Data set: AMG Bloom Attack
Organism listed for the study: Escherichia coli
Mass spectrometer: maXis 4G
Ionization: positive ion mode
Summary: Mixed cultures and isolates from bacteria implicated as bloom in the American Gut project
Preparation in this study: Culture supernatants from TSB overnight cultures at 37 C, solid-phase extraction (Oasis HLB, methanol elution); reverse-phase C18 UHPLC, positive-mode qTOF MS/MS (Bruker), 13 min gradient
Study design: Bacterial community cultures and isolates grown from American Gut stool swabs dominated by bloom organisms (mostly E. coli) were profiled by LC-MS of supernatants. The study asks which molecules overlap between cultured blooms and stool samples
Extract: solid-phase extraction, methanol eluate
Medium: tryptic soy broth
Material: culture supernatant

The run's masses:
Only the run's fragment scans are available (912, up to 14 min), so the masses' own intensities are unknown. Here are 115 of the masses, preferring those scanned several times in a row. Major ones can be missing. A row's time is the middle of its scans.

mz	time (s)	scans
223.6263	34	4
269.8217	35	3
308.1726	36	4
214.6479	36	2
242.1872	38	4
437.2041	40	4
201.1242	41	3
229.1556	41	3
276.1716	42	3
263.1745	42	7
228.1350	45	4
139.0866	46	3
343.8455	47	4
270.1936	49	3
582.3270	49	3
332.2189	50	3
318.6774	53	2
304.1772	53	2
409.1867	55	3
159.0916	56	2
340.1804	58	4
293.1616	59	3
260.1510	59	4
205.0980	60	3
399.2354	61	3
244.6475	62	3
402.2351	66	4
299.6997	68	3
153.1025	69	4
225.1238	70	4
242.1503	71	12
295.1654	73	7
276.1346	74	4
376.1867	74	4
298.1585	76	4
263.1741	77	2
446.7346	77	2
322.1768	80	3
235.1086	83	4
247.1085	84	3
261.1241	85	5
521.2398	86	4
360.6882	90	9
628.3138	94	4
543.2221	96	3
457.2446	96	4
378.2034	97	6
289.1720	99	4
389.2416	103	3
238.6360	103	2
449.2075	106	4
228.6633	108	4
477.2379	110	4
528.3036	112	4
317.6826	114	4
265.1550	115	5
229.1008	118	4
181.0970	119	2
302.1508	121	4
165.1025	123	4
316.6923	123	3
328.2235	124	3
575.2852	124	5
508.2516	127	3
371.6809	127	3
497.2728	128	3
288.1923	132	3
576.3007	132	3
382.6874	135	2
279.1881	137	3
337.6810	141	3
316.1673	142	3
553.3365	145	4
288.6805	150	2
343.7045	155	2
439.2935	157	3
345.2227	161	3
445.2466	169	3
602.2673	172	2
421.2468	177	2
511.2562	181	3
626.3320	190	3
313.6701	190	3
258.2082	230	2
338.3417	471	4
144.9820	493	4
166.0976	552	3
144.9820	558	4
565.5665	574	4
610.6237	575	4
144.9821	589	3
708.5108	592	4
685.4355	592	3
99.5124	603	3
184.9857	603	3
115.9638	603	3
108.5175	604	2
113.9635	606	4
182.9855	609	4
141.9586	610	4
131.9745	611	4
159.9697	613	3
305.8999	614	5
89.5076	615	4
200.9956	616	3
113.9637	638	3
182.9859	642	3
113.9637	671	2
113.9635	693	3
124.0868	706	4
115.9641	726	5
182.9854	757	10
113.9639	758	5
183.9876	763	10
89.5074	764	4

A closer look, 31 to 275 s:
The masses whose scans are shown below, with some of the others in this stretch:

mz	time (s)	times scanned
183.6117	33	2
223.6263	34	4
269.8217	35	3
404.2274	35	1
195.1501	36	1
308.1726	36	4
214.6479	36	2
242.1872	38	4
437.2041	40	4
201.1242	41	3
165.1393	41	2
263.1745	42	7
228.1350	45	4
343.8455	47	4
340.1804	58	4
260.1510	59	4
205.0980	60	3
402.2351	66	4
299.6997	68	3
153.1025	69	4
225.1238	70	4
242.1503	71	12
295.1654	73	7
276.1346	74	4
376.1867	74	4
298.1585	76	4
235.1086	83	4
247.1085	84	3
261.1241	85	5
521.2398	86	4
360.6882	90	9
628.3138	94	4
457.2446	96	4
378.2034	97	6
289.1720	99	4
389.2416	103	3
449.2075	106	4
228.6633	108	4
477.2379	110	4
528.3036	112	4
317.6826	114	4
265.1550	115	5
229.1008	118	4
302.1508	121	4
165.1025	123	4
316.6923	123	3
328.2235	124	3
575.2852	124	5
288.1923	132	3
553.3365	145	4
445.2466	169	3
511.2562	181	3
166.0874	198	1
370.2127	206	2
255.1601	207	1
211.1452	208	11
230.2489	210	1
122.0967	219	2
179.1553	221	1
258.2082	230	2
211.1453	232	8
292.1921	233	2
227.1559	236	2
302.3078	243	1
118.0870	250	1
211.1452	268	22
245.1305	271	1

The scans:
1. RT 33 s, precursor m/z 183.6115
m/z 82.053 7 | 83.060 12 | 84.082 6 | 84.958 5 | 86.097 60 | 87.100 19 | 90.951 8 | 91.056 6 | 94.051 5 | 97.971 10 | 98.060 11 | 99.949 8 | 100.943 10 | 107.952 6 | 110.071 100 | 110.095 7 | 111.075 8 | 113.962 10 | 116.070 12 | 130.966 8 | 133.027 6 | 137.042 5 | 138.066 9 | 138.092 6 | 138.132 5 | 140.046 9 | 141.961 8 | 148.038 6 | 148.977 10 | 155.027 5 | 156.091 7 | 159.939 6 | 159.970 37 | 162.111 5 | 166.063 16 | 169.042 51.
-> No confident match or formula.

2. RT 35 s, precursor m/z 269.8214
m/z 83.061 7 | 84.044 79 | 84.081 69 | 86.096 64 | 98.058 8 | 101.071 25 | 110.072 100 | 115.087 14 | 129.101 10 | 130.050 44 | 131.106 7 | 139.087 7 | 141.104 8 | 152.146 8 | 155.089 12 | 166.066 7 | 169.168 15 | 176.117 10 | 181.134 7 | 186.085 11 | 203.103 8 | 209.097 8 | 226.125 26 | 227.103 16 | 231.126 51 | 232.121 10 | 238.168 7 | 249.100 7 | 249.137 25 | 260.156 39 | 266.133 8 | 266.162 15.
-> Not annotated.

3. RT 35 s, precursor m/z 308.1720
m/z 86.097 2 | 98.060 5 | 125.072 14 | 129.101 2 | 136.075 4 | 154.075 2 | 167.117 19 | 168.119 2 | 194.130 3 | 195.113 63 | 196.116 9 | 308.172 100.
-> Ion C14H22N5O3+, likely [M+H]+ of C14H21N5O3; structure open.
Fragment ions:
- 98.060 C5H8NO+
- 125.072 C6H9N2O+ (loss of C8H13N3O2)
- 136.075 C8H10NO+ (loss of C6H12N4O2)
- 167.117 C9H15N2O+ (loss of C5H7N3O2)
- 195.113 C10H15N2O2+ (loss of C4H7N3O)
- 308.172 precursor

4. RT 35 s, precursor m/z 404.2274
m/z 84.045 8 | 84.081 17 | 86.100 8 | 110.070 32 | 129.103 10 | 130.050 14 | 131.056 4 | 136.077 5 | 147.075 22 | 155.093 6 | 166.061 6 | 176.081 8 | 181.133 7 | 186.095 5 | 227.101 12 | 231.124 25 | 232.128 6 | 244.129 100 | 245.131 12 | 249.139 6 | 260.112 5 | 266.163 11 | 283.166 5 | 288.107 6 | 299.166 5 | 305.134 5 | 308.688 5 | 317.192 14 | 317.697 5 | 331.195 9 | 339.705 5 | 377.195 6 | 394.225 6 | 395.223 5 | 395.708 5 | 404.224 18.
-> Small ions: 147.075 C5H11N2O3+, 84.081 C5H10N+, 84.045 C4H6NO+.

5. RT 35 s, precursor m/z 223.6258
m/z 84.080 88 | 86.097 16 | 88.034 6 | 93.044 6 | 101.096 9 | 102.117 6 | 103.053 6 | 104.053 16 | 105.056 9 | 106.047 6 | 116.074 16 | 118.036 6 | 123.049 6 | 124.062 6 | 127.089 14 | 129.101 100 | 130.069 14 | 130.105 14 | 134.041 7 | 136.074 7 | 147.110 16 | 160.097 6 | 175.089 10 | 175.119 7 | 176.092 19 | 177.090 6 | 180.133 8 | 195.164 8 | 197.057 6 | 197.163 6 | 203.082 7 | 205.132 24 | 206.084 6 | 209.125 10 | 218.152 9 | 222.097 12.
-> Not annotated.

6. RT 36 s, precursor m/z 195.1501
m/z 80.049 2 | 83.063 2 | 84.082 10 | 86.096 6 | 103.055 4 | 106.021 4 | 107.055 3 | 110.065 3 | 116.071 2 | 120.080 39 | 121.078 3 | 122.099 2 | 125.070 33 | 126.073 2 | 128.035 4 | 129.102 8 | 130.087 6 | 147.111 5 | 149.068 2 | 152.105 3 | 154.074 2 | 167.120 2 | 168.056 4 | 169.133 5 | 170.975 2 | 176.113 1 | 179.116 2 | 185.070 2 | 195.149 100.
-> Ion formula C11H19N2O+; adduct and structure open. This scan alone may not settle the call.
Fragment ions:
- 80.049 C5H6N+ (loss of C6H13NO)
- 84.082 C5H10N+ (loss of C6H9NO)
- 86.096 C5H12N+ (loss of C6H7NO)
- 103.055 C8H7+
- 120.080 C8H10N+ (loss of C3H9NO)
- 125.070 C6H9N2O+ (loss of C5H10)
- 129.102 C6H13N2O+ (loss of C5H6)
- 152.105 C9H14NO+ (loss of C2H5N)
- 169.133 C9H17N2O+ (loss of C2H2)
- 179.116 C10H15N2O+ (loss of CH4)
- 195.149 precursor

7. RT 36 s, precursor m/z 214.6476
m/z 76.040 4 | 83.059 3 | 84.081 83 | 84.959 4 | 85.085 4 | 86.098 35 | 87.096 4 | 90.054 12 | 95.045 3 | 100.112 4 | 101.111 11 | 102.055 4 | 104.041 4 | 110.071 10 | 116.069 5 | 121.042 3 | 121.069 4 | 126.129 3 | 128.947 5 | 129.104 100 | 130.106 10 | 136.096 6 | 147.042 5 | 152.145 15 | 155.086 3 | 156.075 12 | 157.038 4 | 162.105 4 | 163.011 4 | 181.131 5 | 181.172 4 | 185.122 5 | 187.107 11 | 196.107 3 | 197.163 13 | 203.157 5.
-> No confident match or formula.

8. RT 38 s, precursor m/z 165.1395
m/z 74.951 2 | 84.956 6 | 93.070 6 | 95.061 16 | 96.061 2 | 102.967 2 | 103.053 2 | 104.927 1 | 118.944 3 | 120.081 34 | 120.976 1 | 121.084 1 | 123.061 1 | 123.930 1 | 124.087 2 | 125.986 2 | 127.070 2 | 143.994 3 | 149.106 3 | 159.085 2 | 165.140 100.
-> Ion formula probably C10H17N2+.
Fragment ions:
- 93.070 C7H9+ (loss of C3H8N2)
- 95.061 C5H7N2+ (loss of C5H10)
- 120.081 C8H10N+ (loss of C2H7N)
- 149.106 C9H13N2+ (loss of CH4)
- 165.140 precursor

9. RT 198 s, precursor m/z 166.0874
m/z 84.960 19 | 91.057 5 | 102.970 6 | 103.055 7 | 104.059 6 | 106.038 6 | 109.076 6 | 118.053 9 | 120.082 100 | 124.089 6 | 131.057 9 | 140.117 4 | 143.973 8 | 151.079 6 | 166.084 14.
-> Ion formula C9H12NO2+; adduct and structure open.

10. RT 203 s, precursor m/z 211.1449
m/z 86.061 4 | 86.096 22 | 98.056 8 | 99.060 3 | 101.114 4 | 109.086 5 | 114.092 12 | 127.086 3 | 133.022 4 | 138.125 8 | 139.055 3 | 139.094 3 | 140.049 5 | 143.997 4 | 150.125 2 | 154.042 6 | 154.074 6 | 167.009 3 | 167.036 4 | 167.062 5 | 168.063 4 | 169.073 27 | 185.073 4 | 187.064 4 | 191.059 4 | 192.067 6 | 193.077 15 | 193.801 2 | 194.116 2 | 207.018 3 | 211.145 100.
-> Ion formula probably C11H19N2O2+.

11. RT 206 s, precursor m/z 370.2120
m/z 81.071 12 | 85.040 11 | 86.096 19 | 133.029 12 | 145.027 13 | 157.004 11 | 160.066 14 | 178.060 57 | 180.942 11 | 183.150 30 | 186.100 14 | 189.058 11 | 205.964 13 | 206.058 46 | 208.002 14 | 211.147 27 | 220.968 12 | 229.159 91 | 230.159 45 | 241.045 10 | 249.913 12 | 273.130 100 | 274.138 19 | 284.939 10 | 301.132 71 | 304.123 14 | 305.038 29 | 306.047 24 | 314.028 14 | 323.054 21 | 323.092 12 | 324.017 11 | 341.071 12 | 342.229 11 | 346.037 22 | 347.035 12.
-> Small ions: 86.096 C5H12N+, 85.040 C3H5N2O+, 81.071 C6H9+.

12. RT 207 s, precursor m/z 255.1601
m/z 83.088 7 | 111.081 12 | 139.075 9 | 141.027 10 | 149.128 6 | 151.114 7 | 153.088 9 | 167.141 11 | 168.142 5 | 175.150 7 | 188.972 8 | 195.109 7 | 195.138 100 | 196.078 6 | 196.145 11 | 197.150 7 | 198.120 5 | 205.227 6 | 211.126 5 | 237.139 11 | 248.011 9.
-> Ion formula probably C14H23O4+. This scan alone may not settle the call.
Fragment ions:
- 111.081 C7H11O+ (loss of C7H12O3)
- 139.075 C8H11O2+ (loss of C6H12O2)
- 167.141 C11H19O+ (loss of C3H4O3)
- 195.138 C12H19O2+ (loss of C2H4O2)

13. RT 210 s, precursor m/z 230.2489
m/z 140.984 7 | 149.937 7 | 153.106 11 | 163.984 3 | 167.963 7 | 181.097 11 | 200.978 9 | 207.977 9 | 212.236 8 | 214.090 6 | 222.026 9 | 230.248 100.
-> Ion formula probably C14H32NO+. This scan alone may not settle the call.

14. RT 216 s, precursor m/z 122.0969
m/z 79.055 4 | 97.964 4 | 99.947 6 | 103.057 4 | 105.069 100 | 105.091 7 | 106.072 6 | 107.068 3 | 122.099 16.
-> Ion formula C8H12N+; adduct and structure open. Class: Benzene and substituted derivatives. This scan alone may not settle the call.
Fragment ions:
- 79.055 C6H7+ (loss of C2H5N)
- 105.069 C8H9+ (loss of NH3)

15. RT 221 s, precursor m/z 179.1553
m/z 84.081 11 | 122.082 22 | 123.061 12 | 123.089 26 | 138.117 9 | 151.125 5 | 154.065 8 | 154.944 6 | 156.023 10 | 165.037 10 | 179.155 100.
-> Ion formula C11H19N2+; adduct and structure open. This scan alone may not settle the call.

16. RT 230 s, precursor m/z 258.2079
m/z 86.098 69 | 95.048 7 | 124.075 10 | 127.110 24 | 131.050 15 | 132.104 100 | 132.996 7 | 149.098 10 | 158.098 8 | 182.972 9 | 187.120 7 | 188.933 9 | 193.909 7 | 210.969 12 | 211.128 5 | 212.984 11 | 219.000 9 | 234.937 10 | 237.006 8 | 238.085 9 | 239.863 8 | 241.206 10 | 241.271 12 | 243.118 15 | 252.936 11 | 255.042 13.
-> Ion C14H28NO3+, likely [M+H]+ of C14H27NO3; structure open. Some main peaks are unassigned, so the spectrum may be mixed.

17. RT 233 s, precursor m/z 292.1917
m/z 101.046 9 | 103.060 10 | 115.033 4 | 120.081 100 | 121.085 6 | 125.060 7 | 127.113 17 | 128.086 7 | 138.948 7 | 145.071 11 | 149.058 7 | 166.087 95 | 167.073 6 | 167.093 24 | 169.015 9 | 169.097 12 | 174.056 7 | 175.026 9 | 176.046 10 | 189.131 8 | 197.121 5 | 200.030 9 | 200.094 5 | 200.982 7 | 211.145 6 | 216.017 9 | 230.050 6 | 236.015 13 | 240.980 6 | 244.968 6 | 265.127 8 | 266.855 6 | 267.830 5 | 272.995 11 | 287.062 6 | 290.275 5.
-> [M+H]+ of C17H25NO3; probably Phe-C8:0, CCCCCCCC(=O)NC(Cc1ccccc1)C(=O)O or a near isomer. Class: Carboxylic acids and derivatives.
Possible structures for C17H25NO3 [M+H]+ (probability):
- 0.43 Phe-C8:0, CCCCCCCC(=O)NC(Cc1ccccc1)C(=O)O
- 0.57 other
Fragment ions:
- 120.081 C8H10N+ (loss of C9H16O3)
- 125.060 C7H9O2+ (loss of C10H17NO)
- 149.058 C9H9O2+ (loss of C8H17NO)
- 166.087 C9H12NO2+ (loss of C8H14O)

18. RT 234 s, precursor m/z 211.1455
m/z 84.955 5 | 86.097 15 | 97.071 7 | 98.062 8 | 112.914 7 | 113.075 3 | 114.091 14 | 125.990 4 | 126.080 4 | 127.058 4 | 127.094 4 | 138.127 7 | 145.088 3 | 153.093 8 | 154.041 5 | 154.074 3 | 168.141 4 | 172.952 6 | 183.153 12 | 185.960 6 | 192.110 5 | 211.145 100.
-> Tentatively Cyclo(proline-leucine), CC(C)CC1NC(=O)C2CCCN2C1=O or a related isomer (C11H18N2O2, [M+H]+).

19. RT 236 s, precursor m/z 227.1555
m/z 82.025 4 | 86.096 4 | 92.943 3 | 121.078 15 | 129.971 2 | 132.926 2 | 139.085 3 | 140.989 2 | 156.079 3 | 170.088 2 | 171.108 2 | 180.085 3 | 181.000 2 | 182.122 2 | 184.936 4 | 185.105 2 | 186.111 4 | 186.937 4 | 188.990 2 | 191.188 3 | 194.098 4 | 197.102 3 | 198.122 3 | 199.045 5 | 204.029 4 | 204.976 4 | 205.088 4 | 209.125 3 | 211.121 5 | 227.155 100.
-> Ion formula probably C15H19N2+. This scan alone may not settle the call.

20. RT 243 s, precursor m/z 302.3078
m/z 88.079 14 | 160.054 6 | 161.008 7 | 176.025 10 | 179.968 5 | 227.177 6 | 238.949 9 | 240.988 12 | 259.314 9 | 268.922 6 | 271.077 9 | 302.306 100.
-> Ion formula C18H40NO2+; adduct and structure open. This scan alone may not settle the call.

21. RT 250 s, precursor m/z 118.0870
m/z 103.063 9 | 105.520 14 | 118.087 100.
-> Ion formula C5H12NO2+; adduct and structure open. This scan alone may not settle the call.

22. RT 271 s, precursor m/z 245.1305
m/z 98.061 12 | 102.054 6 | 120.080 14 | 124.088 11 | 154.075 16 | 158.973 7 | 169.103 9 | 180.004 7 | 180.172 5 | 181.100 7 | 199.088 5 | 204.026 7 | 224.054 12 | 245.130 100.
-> Tentatively cyclo(L-Phe-D-Pro), O=C1NC(Cc2ccccc2)C(=O)N2CCCC12 or a related isomer (C14H16N2O2, [M+H]+).
Possible structures for C14H16N2O2 [M+H]+ (probability):
- 0.43 cyclo(L-Phe-D-Pro), O=C1NC(Cc2ccccc2)C(=O)N2CCCC12
- 0.57 other
Fragment ions:
- 98.061 C5H8NO+ (loss of C9H9NO)
- 102.054 C4H8NO2+ (loss of C10H9N)
- 120.080 C8H10N+ (loss of C6H7NO2)
- 199.088 C12H11N2O+ (loss of C2H6O)
- 245.130 precursor

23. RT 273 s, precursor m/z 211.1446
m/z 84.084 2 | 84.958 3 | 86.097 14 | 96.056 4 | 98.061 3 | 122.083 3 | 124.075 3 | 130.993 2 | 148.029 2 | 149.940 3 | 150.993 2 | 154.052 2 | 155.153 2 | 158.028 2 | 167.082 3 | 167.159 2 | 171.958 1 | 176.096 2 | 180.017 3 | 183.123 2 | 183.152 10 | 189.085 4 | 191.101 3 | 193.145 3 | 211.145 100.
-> Ion formula probably C11H19N2O2+.

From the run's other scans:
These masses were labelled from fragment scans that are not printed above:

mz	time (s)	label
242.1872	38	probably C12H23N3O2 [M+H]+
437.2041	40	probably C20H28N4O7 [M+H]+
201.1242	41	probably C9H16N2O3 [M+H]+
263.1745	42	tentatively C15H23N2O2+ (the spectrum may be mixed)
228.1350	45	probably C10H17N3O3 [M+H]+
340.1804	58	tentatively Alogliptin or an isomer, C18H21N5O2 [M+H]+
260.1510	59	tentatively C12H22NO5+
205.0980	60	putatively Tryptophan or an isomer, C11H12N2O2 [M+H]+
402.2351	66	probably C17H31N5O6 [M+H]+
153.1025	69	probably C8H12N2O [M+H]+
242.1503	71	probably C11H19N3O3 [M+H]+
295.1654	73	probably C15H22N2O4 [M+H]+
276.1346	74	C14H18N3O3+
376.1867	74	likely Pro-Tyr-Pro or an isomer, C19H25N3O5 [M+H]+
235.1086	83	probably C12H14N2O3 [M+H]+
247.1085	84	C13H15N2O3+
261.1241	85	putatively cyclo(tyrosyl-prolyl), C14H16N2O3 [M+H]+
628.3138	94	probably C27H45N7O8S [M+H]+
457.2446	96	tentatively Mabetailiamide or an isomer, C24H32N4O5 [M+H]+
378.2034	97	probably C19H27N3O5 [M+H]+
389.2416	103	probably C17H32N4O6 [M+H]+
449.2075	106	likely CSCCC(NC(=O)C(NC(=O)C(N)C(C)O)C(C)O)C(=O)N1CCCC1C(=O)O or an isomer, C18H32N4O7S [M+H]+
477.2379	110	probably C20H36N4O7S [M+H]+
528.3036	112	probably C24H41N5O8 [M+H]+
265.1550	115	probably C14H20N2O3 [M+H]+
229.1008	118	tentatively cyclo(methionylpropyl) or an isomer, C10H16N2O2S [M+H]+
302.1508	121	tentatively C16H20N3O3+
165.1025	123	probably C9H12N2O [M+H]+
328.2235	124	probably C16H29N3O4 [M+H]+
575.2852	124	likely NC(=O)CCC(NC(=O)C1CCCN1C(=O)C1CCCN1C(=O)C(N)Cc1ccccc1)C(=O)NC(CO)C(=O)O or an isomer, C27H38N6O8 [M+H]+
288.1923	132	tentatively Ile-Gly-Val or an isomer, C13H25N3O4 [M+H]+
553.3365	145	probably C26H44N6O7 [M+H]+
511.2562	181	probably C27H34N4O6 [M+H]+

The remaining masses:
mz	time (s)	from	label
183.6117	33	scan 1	unknown
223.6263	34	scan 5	unknown
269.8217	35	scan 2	unknown
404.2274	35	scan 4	unknown
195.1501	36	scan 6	probably C11H19N2O+
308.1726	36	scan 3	probably C14H21N5O3 [M+H]+
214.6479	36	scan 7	unknown
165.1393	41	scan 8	tentatively C10H17N2+
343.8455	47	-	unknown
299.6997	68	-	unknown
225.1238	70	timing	probably [M+H-NH3]+ of the molecule that gives 242.1503 (C11H19N3O3)
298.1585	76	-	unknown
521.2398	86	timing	probably [2M+H]+ of the molecule that gives 261.1241 (putatively cyclo(tyrosyl-prolyl))
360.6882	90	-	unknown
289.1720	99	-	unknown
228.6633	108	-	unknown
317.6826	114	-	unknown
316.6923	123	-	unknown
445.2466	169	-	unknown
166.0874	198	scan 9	probably C9H12NO2+
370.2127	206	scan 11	unknown
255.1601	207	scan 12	tentatively C14H23O4+
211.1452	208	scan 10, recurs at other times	tentatively C11H19N2O2+ (perhaps background, or a peak's tail)
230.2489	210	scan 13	tentatively C14H32NO+
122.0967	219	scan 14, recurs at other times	probably C8H12N+ (perhaps background, or a peak's tail)
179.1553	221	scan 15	probably C11H19N2+
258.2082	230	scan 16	probably C14H27NO3 [M+H]+ (the spectrum may be mixed)
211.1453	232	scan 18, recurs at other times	tentatively Cyclo(proline-leucine) or an isomer, C11H18N2O2 [M+H]+ (perhaps background, or a peak's tail)
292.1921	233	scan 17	likely Phe-C8:0 or an isomer, C17H25NO3 [M+H]+
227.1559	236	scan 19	tentatively C15H19N2+
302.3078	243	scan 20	probably C18H40NO2+
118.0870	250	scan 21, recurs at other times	probably C5H12NO2+ (perhaps background, or a peak's tail)
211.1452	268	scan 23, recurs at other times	tentatively C11H19N2O2+ (perhaps background, or a peak's tail)
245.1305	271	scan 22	tentatively cyclo(L-Phe-D-Pro) or an isomer, C14H16N2O2 [M+H]+

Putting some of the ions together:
- At 71 s, 2 masses probably come from one molecule, C11H19N3O3: 242.1503 [M+H]+ and 225.1238 [M+H-NH3]+.
- At 85 s, 2 masses probably come from one molecule, putatively cyclo(tyrosyl-prolyl) (C14H16N2O3): 261.1241 [M+H]+ and 521.2398 [2M+H]+.